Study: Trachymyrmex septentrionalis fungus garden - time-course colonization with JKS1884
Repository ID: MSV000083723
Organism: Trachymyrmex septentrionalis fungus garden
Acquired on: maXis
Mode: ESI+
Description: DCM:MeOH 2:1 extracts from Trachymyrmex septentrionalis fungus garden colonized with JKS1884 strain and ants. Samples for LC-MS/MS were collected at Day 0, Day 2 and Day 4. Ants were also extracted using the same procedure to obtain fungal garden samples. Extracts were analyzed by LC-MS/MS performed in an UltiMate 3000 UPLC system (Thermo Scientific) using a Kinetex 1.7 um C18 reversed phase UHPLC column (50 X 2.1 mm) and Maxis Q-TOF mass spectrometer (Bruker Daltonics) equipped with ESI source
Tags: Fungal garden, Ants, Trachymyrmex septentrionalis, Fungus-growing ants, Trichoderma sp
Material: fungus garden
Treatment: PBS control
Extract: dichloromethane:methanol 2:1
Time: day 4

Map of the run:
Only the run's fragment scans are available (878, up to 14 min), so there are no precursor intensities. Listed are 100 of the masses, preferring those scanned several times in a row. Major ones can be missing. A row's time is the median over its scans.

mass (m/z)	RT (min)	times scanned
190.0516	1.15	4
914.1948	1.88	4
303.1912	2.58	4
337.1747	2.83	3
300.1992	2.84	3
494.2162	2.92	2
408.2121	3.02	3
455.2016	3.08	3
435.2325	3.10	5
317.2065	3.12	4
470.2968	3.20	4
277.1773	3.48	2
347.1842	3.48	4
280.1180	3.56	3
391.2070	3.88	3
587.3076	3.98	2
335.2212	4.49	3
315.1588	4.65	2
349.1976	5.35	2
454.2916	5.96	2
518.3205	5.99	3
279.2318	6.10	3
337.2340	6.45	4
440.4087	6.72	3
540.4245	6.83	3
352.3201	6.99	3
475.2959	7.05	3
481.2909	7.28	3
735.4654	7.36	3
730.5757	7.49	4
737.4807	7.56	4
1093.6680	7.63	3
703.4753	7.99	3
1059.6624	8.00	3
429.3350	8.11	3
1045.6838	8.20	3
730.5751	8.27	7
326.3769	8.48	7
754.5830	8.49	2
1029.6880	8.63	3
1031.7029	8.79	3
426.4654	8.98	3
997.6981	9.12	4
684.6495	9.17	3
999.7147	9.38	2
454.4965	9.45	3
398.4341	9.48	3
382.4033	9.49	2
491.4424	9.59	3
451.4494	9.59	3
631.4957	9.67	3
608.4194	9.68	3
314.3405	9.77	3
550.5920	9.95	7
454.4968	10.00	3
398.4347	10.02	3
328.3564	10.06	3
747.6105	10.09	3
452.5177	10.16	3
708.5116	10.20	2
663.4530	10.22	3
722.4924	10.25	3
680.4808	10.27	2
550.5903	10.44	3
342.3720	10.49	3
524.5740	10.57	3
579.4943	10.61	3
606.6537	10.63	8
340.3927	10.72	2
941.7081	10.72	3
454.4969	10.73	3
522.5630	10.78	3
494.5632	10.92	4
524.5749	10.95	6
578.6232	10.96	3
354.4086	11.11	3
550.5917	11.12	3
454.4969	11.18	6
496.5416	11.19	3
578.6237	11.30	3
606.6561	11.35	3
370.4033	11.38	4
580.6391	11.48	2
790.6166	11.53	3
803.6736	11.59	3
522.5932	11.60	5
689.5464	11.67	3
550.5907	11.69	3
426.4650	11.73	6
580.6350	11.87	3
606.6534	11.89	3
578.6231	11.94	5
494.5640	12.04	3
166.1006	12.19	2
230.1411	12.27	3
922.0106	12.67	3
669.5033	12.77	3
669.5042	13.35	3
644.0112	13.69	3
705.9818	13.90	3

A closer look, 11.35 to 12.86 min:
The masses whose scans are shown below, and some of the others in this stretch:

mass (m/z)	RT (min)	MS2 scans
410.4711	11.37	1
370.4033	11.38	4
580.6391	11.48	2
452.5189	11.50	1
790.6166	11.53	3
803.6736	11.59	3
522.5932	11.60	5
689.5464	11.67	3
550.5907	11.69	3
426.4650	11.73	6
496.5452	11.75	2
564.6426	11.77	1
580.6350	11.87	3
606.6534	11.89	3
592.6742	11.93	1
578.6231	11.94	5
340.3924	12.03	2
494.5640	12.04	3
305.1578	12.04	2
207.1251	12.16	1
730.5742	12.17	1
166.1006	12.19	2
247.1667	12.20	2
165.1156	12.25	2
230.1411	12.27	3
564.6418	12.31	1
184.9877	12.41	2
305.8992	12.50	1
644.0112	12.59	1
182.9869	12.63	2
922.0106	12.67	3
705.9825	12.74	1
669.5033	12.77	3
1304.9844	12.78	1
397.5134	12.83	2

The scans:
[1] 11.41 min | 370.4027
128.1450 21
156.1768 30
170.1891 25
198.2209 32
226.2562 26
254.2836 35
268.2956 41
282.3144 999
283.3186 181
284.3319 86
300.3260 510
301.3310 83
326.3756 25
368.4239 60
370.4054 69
Best ion formula, uncertain: C24H52NO+. This scan alone may not settle the call.

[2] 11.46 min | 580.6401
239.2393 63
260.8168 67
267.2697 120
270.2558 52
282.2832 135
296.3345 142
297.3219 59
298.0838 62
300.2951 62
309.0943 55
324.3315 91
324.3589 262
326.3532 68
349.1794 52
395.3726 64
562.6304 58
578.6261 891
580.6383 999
Best ion formula, uncertain: C39H82NO+. This scan alone may not settle the call.

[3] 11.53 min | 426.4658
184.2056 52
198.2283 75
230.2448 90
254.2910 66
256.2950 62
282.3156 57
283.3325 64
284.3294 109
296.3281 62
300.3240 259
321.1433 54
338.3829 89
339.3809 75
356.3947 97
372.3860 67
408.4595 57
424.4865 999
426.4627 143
Best ion formula, uncertain: C28H60NO+. This scan alone may not settle the call. Some main peaks are unassigned, so the spectrum may be mixed.

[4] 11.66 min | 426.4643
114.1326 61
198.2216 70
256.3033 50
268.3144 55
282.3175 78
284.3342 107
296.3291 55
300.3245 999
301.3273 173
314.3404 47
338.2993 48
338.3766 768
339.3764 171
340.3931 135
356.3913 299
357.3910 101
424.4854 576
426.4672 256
Best ion formula, uncertain: C28H60NO+. This scan alone may not settle the call.

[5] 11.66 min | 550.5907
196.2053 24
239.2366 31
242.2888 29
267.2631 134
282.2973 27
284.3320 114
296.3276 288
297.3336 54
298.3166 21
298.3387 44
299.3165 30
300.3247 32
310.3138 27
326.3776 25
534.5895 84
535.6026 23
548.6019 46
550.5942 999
Best ion formula, uncertain: C37H76NO+.

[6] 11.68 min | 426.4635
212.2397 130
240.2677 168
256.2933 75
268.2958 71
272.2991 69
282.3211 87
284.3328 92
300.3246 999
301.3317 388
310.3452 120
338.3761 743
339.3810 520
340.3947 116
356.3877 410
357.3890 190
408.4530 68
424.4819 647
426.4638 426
Best ion formula, uncertain: C28H60NO+. This scan alone may not settle the call.

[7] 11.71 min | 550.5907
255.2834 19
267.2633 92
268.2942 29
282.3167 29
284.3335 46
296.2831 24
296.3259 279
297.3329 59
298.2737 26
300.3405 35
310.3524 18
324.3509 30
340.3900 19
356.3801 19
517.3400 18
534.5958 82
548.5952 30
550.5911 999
Best ion formula, uncertain: C37H76NO+.

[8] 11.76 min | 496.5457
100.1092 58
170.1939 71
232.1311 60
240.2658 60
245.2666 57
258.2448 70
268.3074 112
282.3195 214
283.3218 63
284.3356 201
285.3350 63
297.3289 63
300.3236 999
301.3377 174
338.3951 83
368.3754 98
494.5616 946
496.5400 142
Best ion formula, uncertain: C33H70NO+. This scan alone may not settle the call.

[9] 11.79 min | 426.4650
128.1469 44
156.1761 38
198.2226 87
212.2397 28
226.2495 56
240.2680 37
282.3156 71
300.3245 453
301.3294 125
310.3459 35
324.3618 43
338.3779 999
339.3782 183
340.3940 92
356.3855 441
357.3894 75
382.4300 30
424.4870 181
Best ion formula, uncertain: C28H60NO+. This scan alone may not settle the call.

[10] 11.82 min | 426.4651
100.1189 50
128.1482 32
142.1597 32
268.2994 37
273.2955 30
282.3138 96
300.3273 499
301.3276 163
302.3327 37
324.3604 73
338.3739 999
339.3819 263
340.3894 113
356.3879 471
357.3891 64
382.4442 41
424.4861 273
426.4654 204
Best ion formula, uncertain: C28H60NO+. This scan alone may not settle the call. Some main peaks are unassigned, so the spectrum may be mixed.

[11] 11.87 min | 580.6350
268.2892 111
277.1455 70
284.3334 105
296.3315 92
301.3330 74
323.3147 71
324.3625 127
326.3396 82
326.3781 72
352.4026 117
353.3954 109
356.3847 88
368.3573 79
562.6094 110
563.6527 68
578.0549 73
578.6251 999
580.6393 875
Best ion formula, uncertain: C39H82NO+. This scan alone may not settle the call.

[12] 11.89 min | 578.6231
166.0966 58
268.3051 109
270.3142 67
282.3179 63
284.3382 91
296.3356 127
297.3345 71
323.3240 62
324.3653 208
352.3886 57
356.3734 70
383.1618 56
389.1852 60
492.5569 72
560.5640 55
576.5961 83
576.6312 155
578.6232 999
Best ion formula, uncertain: C39H80NO+.

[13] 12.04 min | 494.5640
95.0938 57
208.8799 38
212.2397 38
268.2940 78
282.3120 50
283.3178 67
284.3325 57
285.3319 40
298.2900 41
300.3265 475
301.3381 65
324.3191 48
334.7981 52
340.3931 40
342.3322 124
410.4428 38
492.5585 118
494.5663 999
Best ion formula, uncertain: C34H72N+.

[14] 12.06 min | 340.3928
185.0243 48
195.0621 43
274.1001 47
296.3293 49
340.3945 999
Best ion formula, uncertain: C23H50N+. This scan alone may not settle the call.

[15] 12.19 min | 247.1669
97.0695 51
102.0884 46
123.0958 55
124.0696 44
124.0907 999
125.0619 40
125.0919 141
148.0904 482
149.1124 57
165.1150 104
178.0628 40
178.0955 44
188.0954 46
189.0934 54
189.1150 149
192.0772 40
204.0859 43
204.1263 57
Best ion formula, uncertain: C12H19N6+. This spectrum alone may not be enough to confirm it. Some main peaks are unassigned, so the spectrum may be mixed.

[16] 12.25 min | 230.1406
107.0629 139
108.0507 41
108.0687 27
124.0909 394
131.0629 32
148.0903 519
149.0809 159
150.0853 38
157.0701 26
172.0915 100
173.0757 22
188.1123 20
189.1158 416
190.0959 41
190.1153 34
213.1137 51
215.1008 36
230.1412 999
Composition C12H16N5+; not identified further. This scan alone may not settle the call. Some main peaks are unassigned, so the spectrum may be mixed.

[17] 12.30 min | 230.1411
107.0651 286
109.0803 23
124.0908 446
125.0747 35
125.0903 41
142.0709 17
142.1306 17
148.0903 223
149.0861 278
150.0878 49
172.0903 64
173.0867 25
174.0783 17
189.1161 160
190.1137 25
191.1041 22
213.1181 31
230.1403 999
Composition C12H16N5+; not identified further. This scan alone may not settle the call. Some main peaks are unassigned, so the spectrum may be mixed.

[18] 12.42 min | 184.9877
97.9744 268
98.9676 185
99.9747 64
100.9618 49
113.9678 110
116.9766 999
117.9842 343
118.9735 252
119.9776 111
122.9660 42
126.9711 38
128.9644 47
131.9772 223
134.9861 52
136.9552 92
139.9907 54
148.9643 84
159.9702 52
Reads as inorganic or metal-containing ion.

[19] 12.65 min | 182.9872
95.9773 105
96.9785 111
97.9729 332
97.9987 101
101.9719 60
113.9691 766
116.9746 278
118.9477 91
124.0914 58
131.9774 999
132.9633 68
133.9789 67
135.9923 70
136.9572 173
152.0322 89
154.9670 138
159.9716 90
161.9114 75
Reads as inorganic or metal-containing ion.

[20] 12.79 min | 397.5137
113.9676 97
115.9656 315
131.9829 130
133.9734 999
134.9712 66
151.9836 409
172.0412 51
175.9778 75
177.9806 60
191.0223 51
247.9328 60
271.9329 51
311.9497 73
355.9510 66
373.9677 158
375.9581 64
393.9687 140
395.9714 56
Reads as inorganic or metal-containing ion.

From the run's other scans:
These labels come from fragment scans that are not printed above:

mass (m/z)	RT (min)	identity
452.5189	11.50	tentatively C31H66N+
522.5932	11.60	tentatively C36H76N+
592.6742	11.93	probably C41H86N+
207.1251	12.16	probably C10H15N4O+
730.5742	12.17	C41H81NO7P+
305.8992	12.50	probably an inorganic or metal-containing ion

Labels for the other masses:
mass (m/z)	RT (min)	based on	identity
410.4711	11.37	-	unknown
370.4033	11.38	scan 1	tentatively C24H52NO+
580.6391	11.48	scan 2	tentatively C39H82NO+
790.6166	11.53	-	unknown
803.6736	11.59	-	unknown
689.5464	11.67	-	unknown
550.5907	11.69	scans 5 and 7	tentatively C37H76NO+
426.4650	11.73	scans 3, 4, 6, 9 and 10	tentatively C28H60NO+ (the spectrum may be mixed)
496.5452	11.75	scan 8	tentatively C33H70NO+
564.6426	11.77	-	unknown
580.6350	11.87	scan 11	tentatively C39H82NO+
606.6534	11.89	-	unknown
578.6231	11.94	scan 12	tentatively C39H80NO+
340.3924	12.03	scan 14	tentatively C23H50N+
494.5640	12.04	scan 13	tentatively C34H72N+
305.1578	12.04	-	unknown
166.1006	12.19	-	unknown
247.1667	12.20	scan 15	tentatively C12H19N6+ (the spectrum may be mixed)
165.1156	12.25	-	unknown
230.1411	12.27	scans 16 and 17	probably C12H16N5+ (the spectrum may be mixed)
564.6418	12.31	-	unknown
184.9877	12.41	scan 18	probably an inorganic or metal-containing ion
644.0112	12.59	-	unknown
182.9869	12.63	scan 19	probably an inorganic or metal-containing ion
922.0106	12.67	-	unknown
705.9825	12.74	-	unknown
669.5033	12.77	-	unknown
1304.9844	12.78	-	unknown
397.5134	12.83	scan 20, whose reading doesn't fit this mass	unknown